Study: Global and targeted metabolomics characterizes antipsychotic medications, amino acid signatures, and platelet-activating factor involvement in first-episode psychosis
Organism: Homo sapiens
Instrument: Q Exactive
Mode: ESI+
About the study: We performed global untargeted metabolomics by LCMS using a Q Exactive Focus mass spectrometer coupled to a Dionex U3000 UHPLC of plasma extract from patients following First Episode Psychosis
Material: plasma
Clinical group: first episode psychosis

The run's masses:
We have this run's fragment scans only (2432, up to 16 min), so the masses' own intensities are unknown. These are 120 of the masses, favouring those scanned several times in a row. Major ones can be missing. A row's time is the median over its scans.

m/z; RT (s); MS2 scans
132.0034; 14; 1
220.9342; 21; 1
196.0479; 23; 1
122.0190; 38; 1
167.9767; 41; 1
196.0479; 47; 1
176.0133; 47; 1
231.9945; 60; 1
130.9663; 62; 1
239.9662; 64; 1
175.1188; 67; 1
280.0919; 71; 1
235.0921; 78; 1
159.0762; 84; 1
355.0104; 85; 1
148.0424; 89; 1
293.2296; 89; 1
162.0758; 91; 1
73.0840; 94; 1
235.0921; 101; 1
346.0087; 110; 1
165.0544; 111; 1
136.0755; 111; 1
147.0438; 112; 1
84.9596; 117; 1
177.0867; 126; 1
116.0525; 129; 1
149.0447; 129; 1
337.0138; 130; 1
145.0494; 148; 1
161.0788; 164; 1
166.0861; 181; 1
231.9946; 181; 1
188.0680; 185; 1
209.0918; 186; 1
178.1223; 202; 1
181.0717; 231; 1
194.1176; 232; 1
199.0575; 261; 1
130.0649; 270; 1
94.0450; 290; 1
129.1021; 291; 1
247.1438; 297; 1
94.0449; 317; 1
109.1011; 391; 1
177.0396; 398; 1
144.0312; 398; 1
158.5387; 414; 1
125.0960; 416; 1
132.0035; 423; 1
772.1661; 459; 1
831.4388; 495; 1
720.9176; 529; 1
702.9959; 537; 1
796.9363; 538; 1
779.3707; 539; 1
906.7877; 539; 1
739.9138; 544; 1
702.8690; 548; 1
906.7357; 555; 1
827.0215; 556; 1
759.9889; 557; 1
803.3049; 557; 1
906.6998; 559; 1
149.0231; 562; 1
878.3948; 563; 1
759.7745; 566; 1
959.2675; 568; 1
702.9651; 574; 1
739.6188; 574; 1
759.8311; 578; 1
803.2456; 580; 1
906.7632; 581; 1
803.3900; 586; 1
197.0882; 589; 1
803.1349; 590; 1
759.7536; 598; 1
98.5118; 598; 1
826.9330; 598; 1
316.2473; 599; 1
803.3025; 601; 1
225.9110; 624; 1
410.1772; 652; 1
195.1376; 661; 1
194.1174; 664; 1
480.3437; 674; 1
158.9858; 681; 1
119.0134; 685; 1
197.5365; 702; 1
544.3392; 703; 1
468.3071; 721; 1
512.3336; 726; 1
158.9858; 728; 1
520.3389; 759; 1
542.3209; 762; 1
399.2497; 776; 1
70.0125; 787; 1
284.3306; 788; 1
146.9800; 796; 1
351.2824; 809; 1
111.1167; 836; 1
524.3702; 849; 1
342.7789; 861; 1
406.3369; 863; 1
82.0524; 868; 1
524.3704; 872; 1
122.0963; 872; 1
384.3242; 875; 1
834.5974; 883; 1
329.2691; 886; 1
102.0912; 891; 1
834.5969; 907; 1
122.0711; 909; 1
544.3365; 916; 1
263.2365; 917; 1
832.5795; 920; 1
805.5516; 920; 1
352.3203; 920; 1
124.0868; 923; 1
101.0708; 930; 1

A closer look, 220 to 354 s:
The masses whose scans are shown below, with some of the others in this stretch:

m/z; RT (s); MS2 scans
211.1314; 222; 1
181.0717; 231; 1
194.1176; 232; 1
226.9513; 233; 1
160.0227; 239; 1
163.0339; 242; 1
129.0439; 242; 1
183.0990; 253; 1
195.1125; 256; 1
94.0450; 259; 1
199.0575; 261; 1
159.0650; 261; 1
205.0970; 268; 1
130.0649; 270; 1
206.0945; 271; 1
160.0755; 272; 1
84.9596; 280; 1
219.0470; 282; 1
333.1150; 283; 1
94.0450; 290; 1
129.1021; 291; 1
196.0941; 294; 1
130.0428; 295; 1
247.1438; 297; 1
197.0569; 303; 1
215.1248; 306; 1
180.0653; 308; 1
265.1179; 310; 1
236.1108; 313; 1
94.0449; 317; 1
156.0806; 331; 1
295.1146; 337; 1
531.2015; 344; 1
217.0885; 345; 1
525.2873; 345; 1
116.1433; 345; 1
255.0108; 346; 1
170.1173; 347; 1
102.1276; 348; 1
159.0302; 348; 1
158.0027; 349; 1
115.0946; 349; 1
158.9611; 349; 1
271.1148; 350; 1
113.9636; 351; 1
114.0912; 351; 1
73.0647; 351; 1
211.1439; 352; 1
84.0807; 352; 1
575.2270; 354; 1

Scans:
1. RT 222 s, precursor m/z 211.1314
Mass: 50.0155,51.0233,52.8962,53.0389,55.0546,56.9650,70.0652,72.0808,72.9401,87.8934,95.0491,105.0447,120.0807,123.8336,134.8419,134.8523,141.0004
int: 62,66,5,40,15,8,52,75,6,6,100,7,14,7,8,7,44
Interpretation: Low-mass fragments fit 95.0491 C6H7O+, 72.0808 C4H10N+, 55.0546 C4H7+, 53.0389 C4H5+, 51.0233 C4H3+.

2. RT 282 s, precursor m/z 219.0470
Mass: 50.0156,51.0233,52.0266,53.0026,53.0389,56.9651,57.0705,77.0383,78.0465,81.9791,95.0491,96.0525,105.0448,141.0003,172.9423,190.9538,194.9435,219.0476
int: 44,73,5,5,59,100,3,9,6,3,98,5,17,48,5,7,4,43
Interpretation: C12H10O2S, seen as [M+H]+; assigned to Diphenylsulfone, O=S(=O)(c1ccccc1)c1ccccc1. Likely class: Benzene and substituted derivatives.
Candidates for C12H10O2S [M+H]+, with the chance of each: Diphenylsulfone, O=S(=O)(c1ccccc1)c1ccccc1: 0.93; other: 0.07
Fragment ions: 50.0156 C4H2+•; 51.0233 C4H3+; 53.0026 C3HO+; 53.0389 C4H5+; 77.0383 C6H5+ phenyl; 95.0491 C6H7O+; 141.0003 C6H5O2S+ from *S(=O)(=O)c1ccccc1; 219.0476 C12H11O2S+ precursor

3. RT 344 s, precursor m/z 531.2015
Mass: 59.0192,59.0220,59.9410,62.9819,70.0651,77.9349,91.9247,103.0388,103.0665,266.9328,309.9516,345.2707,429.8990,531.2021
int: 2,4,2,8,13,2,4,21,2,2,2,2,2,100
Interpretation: Low-mass fragments fit 103.0388 C4H7O3+, 70.0651 C4H8N+.

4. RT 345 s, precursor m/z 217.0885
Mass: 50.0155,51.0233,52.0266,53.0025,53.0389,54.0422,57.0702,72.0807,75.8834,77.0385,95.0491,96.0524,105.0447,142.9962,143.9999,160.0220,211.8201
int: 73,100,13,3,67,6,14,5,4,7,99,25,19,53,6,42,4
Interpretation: Tentative formulas, best first: C10H17O3S+ 0.21. Low-mass fragments fit 95.0491 C6H7O+, 57.0702 C4H9+, 53.0389 C4H5+, 51.0233 C4H3+.

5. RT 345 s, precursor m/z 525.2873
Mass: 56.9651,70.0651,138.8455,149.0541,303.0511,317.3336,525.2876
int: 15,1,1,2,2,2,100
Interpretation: Ion formula C22H46NaO12+; adduct and structure open. Another ion of the same compound would help confirm this.

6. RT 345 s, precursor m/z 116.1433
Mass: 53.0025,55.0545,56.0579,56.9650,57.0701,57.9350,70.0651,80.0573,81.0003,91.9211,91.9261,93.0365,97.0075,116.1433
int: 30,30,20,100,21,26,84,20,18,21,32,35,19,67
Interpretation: Precursor loses C3H9N to 57.0701. Low-mass fragments fit 57.0701 C4H9+.

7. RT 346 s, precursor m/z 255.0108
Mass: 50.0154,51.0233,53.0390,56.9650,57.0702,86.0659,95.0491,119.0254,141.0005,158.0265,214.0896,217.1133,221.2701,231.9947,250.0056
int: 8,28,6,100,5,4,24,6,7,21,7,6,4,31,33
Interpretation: Low-mass fragments fit 53.0390 C4H5+, 51.0233 C4H3+.

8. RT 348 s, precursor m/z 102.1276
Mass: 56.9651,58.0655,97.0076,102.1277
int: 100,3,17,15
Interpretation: Ion formula C6H16N+; adduct and structure open. A better scan would help confirm this. Some main peaks are unassigned, so the spectrum may be mixed.

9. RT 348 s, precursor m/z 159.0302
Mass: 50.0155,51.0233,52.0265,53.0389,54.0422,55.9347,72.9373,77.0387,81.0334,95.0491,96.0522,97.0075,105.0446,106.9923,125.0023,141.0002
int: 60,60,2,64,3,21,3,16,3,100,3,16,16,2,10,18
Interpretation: Ion formula C6H8NO2S+; adduct and structure open. Likely class: Benzene and substituted derivatives. What was isolated is the M+1 isotope of that ion.

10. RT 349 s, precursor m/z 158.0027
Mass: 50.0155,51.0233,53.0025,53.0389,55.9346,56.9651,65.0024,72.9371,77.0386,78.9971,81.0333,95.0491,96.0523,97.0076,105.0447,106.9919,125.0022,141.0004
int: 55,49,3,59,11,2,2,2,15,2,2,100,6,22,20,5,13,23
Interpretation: Low-mass fragments fit 51.0233 C4H3+.

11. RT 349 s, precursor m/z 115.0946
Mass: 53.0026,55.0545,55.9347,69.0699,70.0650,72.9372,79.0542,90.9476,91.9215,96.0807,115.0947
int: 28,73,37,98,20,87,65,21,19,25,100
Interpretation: [M+H]+ of C6H11NO; best candidate, uncertain: Caprolactam, OC1=NCCCCC1. What was isolated is the M+1 isotope of that ion.

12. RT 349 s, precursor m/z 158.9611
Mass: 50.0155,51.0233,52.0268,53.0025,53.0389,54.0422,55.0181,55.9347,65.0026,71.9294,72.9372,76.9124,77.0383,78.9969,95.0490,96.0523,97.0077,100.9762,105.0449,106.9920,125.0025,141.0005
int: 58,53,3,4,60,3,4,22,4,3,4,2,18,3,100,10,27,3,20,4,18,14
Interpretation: No annotation.

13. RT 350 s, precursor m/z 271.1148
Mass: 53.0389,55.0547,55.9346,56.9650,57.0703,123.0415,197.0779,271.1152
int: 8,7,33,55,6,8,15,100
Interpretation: Tentative composition C11H20NaO6+.

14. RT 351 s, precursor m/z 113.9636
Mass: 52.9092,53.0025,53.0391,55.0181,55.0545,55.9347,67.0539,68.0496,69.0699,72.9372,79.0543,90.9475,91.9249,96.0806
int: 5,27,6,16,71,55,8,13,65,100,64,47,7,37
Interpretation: Probably not a sample metabolite as such: iron adduct ion, FeC2H4NO+.

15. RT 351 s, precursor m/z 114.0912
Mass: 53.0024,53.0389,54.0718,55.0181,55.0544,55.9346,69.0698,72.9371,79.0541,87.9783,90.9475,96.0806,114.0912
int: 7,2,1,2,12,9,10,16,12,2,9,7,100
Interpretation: Ion formula C6H12NO+; adduct and structure open.
Fragment ions: 53.0024 C3HO+; 53.0389 C4H5+; 55.0181 C3H3O+; 55.0544 C4H7+; 69.0698 C5H9+; 79.0541 C6H7+; 96.0806 C6H10N+; 114.0912 C6H12NO+ precursor

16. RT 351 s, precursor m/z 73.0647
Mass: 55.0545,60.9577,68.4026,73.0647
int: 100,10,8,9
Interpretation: Ion C4H9O+, likely [M+H]+ of C4H8O; structure open.
Candidates for C4H8O [M+H]+, with the chance of each: Tetrahydrofuran, C1CCOC1: 0.34; Butanone, CCC(C)=O: 0.08; 2-methylpropanal, CC(C)C=O: 0.06; Cyclobutanol, OC1CCC1: 0.03; other: 0.49
Fragment ions: 55.0545 C4H7+; 73.0647 C4H9O+ precursor

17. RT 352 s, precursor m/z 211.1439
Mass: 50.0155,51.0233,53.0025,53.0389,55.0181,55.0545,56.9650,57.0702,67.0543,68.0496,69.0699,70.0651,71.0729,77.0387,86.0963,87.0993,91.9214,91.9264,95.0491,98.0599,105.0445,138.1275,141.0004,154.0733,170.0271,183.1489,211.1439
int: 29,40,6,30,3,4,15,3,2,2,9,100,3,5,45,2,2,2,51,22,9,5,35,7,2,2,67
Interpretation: Tentatively Cyclo(proline-leucine), CC(C)CC1NC(=O)C2CCCN2C1=O or a related isomer (C11H18N2O2, [M+H]+). Likely class: Carboxylic acids and derivatives.
Candidates for C11H18N2O2 [M+H]+, with the chance of each: Cyclo(proline-leucine), CC(C)CC1NC(=O)C2CCCN2C1=O: 0.39; CC(C)C1CC(=O)N2CCCC2C(=O)N1: 0.04; other: 0.57
Fragment ions: 50.0155 C4H2+•; 51.0233 C4H3+; 53.0025 C3HO+; 53.0389 C4H5+; 55.0545 C4H7+; 69.0699 C5H9+; 70.0651 C4H8N+; 77.0387 C6H5+; 86.0963 C5H12N+; 95.0491 C6H7O+; 98.0599 C5H8NO+; 105.0445 C6H5N2+; 138.1275 C9H16N+; 211.1439 C11H19N2O2+ precursor

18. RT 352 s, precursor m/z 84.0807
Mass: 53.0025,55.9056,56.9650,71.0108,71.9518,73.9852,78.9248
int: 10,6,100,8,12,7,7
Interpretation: Ion formula C5H10N+; adduct and structure open. A better scan would help confirm this. Some main peaks are unassigned, so the spectrum may be mixed.

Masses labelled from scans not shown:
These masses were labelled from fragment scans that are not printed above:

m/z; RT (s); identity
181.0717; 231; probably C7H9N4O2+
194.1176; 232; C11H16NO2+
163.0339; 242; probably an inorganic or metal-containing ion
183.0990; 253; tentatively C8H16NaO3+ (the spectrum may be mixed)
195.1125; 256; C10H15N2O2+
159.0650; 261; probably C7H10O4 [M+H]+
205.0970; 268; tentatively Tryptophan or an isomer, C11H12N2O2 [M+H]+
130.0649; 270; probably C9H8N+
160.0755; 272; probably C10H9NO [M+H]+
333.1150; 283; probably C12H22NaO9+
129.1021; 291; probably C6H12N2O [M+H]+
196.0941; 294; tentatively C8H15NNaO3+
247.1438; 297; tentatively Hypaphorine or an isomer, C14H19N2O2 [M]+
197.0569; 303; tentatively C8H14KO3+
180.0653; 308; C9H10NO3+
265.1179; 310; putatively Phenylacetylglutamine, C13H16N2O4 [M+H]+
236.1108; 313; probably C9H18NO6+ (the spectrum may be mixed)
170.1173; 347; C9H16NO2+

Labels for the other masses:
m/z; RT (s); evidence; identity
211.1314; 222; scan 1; unknown
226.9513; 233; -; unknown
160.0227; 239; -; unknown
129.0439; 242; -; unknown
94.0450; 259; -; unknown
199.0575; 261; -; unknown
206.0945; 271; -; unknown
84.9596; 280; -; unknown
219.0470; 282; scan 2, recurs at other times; Diphenylsulfone, C12H10O2S [M+H]+, usually a lab contaminant (perhaps background, or a peak's tail)
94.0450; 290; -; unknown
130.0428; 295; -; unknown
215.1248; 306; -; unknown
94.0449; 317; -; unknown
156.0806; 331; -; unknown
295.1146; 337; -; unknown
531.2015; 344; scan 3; unknown
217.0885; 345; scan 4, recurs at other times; unknown (perhaps background, or a peak's tail)
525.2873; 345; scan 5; probably C22H46NaO12+
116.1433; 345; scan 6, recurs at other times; unknown (perhaps background, or a peak's tail)
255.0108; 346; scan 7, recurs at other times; unknown (perhaps background, or a peak's tail)
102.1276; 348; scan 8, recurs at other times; probably C6H16N+ (the spectrum may be mixed) (perhaps background, or a peak's tail)
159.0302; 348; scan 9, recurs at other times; perhaps an isotope peak of C6H8NO2S+ (perhaps background, or a peak's tail)
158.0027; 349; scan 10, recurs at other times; unknown (perhaps background, or a peak's tail)
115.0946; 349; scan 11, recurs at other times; perhaps an isotope peak of C6H12NO+ (perhaps background, or a peak's tail)
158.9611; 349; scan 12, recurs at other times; unknown (perhaps background, or a peak's tail)
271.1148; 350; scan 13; tentatively C11H20NaO6+
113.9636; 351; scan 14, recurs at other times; probably an iron adduct ion (perhaps background, or a peak's tail)
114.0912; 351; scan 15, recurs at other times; C6H12NO+ (perhaps background, or a peak's tail)
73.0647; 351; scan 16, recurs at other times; probably C4H8O [M+H]+ (perhaps background, or a peak's tail)
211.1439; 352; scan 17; tentatively Cyclo(proline-leucine) or an isomer, C11H18N2O2 [M+H]+
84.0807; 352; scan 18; probably C5H10N+ (the spectrum may be mixed)
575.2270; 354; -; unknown